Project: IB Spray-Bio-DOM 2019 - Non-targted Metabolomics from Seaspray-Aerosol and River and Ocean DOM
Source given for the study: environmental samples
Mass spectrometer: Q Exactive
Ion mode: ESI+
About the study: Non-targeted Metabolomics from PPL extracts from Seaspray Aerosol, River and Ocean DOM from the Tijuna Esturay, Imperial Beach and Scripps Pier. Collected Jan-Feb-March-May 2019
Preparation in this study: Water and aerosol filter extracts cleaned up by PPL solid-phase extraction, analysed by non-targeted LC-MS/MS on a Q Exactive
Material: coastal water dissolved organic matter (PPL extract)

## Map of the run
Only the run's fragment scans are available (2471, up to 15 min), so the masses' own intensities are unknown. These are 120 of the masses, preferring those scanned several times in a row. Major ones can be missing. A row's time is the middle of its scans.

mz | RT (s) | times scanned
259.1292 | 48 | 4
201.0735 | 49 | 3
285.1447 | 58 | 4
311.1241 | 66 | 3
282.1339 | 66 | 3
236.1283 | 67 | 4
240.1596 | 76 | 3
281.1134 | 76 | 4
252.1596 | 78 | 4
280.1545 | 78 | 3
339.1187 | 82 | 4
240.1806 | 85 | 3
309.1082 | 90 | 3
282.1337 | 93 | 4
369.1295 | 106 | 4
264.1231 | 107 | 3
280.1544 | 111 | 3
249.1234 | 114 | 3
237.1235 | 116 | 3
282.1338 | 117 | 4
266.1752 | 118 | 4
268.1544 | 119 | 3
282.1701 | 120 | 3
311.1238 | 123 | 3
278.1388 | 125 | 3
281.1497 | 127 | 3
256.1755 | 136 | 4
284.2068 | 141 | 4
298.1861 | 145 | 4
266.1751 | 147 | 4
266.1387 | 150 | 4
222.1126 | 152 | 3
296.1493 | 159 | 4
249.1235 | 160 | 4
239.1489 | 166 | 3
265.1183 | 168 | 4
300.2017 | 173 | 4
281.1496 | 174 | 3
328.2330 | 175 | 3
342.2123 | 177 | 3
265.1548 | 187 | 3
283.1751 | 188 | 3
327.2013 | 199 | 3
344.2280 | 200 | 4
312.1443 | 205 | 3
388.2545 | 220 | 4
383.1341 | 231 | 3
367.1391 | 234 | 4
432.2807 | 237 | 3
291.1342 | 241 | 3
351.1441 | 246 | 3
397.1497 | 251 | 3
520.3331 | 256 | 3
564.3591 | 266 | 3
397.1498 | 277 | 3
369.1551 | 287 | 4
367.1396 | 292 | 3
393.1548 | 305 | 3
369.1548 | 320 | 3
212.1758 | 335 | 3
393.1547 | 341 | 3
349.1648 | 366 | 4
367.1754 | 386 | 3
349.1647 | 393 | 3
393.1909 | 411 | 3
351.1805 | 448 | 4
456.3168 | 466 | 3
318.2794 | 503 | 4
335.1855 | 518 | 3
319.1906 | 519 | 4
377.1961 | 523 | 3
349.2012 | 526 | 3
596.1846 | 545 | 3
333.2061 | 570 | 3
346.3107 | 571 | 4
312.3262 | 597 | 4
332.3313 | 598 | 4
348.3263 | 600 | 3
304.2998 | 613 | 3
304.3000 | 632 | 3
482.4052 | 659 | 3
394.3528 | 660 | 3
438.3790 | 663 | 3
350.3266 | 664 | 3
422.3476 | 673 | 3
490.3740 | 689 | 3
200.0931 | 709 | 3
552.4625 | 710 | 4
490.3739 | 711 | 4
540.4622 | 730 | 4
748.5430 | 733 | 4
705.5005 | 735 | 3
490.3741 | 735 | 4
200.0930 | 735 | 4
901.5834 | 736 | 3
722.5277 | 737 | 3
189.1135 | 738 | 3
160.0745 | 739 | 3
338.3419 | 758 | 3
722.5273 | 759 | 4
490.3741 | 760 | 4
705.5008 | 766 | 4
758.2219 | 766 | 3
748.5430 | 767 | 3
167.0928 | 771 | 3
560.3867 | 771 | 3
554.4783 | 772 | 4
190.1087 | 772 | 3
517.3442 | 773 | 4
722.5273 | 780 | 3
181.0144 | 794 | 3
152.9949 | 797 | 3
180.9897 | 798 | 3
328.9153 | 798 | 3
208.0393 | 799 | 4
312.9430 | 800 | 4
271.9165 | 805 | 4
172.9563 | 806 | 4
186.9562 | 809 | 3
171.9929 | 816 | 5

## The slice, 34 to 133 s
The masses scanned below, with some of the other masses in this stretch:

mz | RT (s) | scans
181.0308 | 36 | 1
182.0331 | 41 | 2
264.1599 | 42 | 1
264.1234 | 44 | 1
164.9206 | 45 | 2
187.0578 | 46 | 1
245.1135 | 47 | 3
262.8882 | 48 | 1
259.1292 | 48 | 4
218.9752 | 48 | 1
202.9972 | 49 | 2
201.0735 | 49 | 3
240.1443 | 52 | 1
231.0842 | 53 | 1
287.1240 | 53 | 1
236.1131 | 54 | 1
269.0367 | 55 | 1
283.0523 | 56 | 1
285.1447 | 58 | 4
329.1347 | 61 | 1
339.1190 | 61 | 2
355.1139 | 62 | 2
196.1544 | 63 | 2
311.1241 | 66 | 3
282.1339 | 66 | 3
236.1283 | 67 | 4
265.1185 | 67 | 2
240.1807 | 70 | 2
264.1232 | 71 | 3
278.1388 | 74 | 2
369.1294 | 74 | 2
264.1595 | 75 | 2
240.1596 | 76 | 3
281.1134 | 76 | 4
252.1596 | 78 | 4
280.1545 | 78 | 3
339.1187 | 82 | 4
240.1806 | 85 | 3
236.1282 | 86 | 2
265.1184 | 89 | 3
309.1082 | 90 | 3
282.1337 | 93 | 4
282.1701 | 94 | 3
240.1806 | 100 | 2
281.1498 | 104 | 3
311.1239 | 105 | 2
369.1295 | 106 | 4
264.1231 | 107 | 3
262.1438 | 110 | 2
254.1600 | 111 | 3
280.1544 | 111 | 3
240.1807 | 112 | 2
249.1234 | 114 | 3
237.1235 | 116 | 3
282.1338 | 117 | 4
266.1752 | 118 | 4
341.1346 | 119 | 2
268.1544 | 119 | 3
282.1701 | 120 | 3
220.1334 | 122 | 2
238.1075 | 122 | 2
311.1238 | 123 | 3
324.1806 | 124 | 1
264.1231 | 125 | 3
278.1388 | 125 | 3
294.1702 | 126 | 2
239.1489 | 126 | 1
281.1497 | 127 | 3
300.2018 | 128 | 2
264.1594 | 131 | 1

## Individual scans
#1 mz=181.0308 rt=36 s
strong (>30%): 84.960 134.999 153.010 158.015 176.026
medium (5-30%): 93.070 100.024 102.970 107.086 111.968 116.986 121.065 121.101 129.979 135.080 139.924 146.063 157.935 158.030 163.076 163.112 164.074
Fragments with one fitting formula: 121.065 C8H9O+, 93.070 C7H9+. No confident formula. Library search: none.

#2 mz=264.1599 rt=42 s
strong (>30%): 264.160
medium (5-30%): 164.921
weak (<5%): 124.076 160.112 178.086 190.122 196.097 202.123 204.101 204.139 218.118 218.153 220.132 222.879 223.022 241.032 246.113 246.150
Best ion formula, uncertain: C15H22NO3+. The call may need more than this one scan.

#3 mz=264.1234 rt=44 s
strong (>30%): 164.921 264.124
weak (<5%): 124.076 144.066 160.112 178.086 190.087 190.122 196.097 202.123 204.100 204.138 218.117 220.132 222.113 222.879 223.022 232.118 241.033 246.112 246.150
The ion is C14H18NO4+. A better scan would help confirm this.

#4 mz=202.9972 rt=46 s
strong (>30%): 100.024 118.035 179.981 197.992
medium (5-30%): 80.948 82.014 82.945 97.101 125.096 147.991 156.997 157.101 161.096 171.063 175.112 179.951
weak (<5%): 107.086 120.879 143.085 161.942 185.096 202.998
No confident formula. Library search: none.

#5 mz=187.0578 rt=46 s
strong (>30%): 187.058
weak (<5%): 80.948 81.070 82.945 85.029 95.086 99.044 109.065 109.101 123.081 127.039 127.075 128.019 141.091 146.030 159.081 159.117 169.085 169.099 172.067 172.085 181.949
Best ion formula, uncertain: C6H12NaO5+. A better scan would help confirm this.

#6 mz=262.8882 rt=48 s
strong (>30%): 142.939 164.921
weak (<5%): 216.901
Reads as inorganic or metal-containing ion.

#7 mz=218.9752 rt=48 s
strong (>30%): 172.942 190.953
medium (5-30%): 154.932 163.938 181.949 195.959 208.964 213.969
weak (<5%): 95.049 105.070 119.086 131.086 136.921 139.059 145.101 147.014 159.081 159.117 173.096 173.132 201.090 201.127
Reads as inorganic or metal-containing ion.

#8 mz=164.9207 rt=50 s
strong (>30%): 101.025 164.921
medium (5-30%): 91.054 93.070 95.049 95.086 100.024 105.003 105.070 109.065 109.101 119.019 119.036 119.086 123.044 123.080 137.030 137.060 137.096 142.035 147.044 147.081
No confident formula. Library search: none.

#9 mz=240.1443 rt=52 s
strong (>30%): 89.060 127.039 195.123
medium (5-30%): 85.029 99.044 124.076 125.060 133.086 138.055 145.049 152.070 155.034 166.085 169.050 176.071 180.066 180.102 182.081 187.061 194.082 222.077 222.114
Best ion formula, uncertain: C9H22NO6+. The call may need more than this one scan.
Peak assignments:
- 85.029: C4H5O2+
- 89.060: C4H9O2+
- 99.044: C5H7O2+
- 125.060: C7H9O2+
- 127.039: C6H7O3+
- 133.086: C6H13O3+
- 145.049: C6H9O4+
- 152.070: C8H10NO2+
- 195.123: C8H19O5+

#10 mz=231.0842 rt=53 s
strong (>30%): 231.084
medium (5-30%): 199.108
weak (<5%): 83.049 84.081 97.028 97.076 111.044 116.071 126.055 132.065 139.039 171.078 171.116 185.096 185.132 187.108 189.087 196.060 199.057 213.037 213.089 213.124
Losses from the precursor: CH4O to 199.057. Fragments with one fitting formula: 171.116 C13H15+, 126.055 C6H8NO2+, 97.076 C5H9N2+, 84.081 C5H10N+. No confident formula. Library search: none.

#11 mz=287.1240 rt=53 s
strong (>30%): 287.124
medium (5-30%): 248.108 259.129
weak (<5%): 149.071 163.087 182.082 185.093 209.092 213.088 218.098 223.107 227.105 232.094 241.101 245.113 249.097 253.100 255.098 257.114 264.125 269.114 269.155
Best ion formula, uncertain: C12H19N2O6+. This ion alone may not settle the call.

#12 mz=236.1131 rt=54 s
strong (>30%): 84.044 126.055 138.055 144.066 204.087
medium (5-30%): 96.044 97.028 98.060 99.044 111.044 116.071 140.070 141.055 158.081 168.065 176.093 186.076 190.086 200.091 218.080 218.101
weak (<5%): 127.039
Likely Methyl 2-acetamido-2-deoxy-glucopyranoside, COC1OC(CO)C(O)C(O)C1NC(C)=O or a close isomer (C9H17NO6, [M+H]+).
Peak assignments:
- 84.044: C4H6NO+
- 96.044: C5H6NO+
- 97.028: C5H5O2+
- 98.060: C5H8NO+
- 99.044: C5H7O2+
- 111.044: C6H7O2+
- 116.071: C5H10NO2+
- 126.055: C6H8NO2+
- 127.039: C6H7O3+
- 138.055: C7H8NO2+
- 140.070: C7H10NO2+
- 141.055: C7H9O3+
- 144.066: C6H10NO3+
- 158.081: C7H12NO3+
- 168.065: C8H10NO3+
- 176.093: C7H14NO4+
- 186.076: C8H12NO4+
- 204.087: C8H14NO5+

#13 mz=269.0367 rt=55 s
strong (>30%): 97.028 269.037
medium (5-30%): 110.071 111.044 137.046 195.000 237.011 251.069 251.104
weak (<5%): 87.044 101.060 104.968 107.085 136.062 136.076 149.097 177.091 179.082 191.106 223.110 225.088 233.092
Losses from the precursor: CH4O to 237.011. Ranked ion formulas (unconfirmed): C16H10ClO2+ 0.11. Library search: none.

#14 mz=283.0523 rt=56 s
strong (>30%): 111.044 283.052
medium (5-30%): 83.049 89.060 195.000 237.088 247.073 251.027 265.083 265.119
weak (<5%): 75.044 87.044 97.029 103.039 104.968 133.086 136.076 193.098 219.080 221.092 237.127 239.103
Fragments with one fitting formula: 89.060 C4H9O2+, 83.049 C5H7O+. Ranked ion formulas (unconfirmed): C17H12ClO2+ 0.24. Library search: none.

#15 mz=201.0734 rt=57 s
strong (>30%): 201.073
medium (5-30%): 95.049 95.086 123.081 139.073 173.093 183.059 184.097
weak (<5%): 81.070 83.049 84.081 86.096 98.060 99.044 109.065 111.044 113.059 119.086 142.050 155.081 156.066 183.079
Fragments with one fitting formula: 156.066 C7H10NO3+, 142.050 C6H8NO3+, 98.060 C5H8NO+. No confident formula. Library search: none.

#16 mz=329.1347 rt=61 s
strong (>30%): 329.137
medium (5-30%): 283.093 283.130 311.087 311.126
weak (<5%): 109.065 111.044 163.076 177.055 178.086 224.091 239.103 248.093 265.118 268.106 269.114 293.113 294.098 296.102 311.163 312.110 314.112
Losses from the precursor: 2 H2O to 293.113, CH2O2 to 283.130, C2H6O to 283.093, C2H4O2 to 269.114. Fragments with one fitting formula: 111.044 C6H7O2+, 109.065 C7H9O+. No confident formula. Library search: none.

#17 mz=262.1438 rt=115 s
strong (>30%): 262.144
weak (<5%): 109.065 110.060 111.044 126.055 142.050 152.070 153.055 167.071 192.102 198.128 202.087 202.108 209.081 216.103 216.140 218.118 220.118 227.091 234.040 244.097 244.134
Likely formula C15H19NO3 ([M+H]+, ion C15H20NO3+).
Peak assignments:
- 109.065: C7H9O+
- 110.060: C6H8NO+
- 111.044: C6H7O2+
- 126.055: C6H8NO2+
- 142.050: C6H8NO3+
- 152.070: C8H10NO2+
- 153.055: C8H9O3+
- 167.071: C9H11O3+
- 192.102: C11H14NO2+
- 198.128: C14H16N+
- 202.087: C12H12NO2+
- 216.103: C13H14NO2+
- 218.118: C13H16NO2+
- 244.134: C15H18NO2+
- 262.144: precursor

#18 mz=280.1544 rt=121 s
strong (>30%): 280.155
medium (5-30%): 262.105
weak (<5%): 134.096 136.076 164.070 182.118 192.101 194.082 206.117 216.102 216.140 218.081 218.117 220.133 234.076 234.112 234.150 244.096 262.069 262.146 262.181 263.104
The ion is C15H22NO4+.
Peak assignments:
- 134.096: C9H12N+
- 136.076: C8H10NO+
- 164.070: C9H10NO2+
- 182.118: C10H16NO2+
- 192.101: C11H14NO2+
- 194.082: C10H12NO3+
- 206.117: C12H16NO2+
- 216.102: C13H14NO2+
- 218.081: C12H12NO3+
- 218.117: C13H16NO2+
- 220.133: C13H18NO2+
- 234.150: C14H20NO2+
- 280.155: precursor

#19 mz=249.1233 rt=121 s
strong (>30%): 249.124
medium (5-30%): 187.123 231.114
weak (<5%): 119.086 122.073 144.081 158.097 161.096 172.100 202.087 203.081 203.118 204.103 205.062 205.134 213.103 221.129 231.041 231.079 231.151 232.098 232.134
Likely formula C13H16N2O3 ([M+H]+, ion C13H17N2O3+).
Peak assignments:
- 119.086: C9H11+
- 122.073: C8H10O+•
- 144.081: C10H10N+
- 158.097: C11H12N+
- 161.096: C11H13O+
- 172.100: C11H12N2+•
- 187.123: C12H15N2+
- 202.087: C12H12NO2+
- 203.081: C11H11N2O2+
- 203.118: C12H15N2O+
- 205.134: C12H17N2O+
- 213.103: C13H13N2O+
- 221.129: C12H17N2O2+
- 231.114: C13H15N2O2+
- 232.098: C13H14NO3+
- 249.124: precursor

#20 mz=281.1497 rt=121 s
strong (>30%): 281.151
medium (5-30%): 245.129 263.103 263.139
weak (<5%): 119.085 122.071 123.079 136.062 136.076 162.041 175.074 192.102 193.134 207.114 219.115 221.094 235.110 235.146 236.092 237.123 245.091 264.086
The ion is C14H21N2O4+. A better scan would help confirm this.
Peak assignments:
- 119.085: C9H11+
- 136.076: C8H10NO+
- 192.102: C11H14NO2+
- 193.134: C11H17N2O+
- 236.092: C12H14NO4+
- 237.123: C12H17N2O3+
- 245.129: C14H17N2O2+
- 263.139: C14H19N2O3+
- 281.151: precursor

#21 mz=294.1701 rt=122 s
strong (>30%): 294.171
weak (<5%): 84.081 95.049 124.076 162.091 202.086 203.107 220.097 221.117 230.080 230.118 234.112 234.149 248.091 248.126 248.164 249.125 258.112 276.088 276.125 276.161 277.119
Best ion formula, uncertain: C16H24NO4+.
Peak assignments:
- 84.081: C5H10N+
- 95.049: C6H7O+
- 124.076: C7H10NO+
- 162.091: C10H12NO+
- 203.107: C13H15O2+
- 220.097: C12H14NO3+
- 221.117: C13H17O3+
- 230.118: C14H16NO2+
- 234.112: C13H16NO3+
- 234.149: C14H20NO2+
- 248.164: C15H22NO2+
- 294.171: precursor

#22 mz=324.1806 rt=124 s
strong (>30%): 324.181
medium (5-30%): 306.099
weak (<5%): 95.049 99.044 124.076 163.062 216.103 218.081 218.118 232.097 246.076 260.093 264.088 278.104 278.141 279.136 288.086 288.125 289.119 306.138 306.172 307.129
Best ion formula, uncertain: C17H26NO5+. This ion alone may not settle the call.

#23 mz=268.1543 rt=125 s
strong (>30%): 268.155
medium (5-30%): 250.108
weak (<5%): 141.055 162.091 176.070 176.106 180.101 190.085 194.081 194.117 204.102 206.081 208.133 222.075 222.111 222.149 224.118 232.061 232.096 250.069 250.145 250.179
The ion is C14H22NO4+.

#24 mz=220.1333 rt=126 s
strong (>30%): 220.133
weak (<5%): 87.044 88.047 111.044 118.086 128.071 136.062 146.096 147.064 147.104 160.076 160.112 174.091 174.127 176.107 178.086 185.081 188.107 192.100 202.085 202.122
Likely formula C13H17NO2 ([M+H]+, ion C13H18NO2+).
Peak assignments:
- 87.044: C4H7O2+
- 111.044: C6H7O2+
- 118.086: C5H12NO2+
- 128.071: C6H10NO2+
- 146.096: C10H12N+
- 147.104: C10H13N+•
- 160.076: C10H10NO+
- 160.112: C11H14N+
- 174.091: C11H12NO+
- 174.127: C12H16N+
- 176.107: C11H14NO+
- 178.086: C10H12NO2+
- 188.107: C12H14NO+
- 202.122: C13H16NO+
- 220.133: precursor

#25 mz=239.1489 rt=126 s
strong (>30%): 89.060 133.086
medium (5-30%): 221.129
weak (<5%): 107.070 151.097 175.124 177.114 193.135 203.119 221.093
Likely pentaethylene glycol, OCCOCCOCCOCCOCCO (C10H22O6, [M+H]+). Likely class: Organooxygen compounds.
Possible structures for C10H22O6 [M+H]+ (probability):
- pentaethylene glycol, OCCOCCOCCOCCOCCO, p=0.83
- not listed, p=0.17
Peak assignments:
- 89.060: C4H9O2+
- 133.086: C6H13O3+

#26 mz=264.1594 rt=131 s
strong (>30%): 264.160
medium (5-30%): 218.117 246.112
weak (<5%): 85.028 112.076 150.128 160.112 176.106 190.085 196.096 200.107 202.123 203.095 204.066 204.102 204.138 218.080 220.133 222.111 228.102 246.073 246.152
Best ion formula, uncertain: C15H22NO3+.

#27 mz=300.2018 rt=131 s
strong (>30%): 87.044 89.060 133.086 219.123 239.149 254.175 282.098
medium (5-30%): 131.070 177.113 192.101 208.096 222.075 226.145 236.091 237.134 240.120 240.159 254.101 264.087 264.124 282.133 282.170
Tentatively Hexaethylene glycol, OCCOCCOCCOCCOCCOCCO (C12H26O7, [M+NH4]+). A better scan would help confirm this.
Possible structures for C12H26O7 [M+NH4]+ (probability):
- Hexaethylene glycol, OCCOCCOCCOCCOCCOCCO, p=0.57
- not listed, p=0.43
Peak assignments:
- 87.044: C4H7O2+
- 89.060: C4H9O2+
- 131.070: C6H11O3+
- 133.086: C6H13O3+
- 219.123: C10H19O5+
- 239.149: C10H23O6+

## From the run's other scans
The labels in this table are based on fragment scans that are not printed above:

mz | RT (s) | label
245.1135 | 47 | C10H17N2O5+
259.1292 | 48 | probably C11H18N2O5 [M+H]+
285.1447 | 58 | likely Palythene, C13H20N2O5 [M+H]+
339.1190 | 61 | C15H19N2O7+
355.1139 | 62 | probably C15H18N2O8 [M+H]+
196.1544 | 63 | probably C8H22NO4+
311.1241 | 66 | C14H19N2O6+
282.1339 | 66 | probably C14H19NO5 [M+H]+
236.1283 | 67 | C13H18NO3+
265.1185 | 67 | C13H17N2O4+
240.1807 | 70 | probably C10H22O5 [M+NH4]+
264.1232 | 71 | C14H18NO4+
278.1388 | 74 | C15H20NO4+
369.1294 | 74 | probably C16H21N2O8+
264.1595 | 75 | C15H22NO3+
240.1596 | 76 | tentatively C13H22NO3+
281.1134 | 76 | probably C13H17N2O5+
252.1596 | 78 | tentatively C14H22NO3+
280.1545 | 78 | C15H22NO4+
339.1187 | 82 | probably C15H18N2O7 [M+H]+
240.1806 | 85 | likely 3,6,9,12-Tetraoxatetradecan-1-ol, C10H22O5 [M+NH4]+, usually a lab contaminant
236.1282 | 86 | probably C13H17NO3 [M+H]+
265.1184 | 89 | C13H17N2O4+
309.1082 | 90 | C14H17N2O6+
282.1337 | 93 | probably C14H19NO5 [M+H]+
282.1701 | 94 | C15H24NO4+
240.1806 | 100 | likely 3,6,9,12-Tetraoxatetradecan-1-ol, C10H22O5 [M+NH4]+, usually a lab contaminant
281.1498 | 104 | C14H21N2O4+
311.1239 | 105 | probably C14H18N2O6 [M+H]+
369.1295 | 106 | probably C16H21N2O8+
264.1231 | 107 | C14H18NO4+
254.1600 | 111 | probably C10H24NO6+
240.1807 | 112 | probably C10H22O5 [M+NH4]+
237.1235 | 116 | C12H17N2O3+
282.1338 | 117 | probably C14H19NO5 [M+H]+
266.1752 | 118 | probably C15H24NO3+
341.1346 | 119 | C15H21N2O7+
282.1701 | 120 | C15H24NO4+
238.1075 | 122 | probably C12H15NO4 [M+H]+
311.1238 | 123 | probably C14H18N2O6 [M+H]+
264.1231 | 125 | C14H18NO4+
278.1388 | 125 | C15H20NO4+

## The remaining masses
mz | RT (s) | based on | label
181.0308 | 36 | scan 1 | no label
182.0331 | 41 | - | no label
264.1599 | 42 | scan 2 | tentatively C15H22NO3+
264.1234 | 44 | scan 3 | probably C14H18NO4+
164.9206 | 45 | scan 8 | no label
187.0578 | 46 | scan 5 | tentatively C6H12NaO5+
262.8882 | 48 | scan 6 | probably an inorganic or metal-containing ion
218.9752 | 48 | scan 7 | probably an inorganic or metal-containing ion
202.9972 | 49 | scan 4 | no label
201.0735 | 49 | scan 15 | no label
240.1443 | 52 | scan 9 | tentatively C9H22NO6+
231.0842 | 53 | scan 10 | no label
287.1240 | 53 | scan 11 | tentatively C12H19N2O6+
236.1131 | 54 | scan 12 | likely Methyl 2-acetamido-2-deoxy-glucopyranoside or an isomer, C9H17NO6 [M+H]+
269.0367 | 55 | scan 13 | no label
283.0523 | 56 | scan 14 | no label
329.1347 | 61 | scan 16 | no label
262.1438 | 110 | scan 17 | probably C15H19NO3 [M+H]+
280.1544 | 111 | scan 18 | C15H22NO4+
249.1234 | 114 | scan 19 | probably C13H16N2O3 [M+H]+
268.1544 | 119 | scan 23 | probably C14H22NO4+
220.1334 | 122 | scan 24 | probably C13H17NO2 [M+H]+
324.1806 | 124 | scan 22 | tentatively C17H26NO5+
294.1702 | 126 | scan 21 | tentatively C16H24NO4+
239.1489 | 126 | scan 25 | likely pentaethylene glycol, C10H22O6 [M+H]+, usually a lab contaminant
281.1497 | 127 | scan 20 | probably C14H21N2O4+
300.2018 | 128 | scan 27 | tentatively Hexaethylene glycol, C12H26O7 [M+NH4]+, usually a lab contaminant
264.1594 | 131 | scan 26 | tentatively C15H22NO3+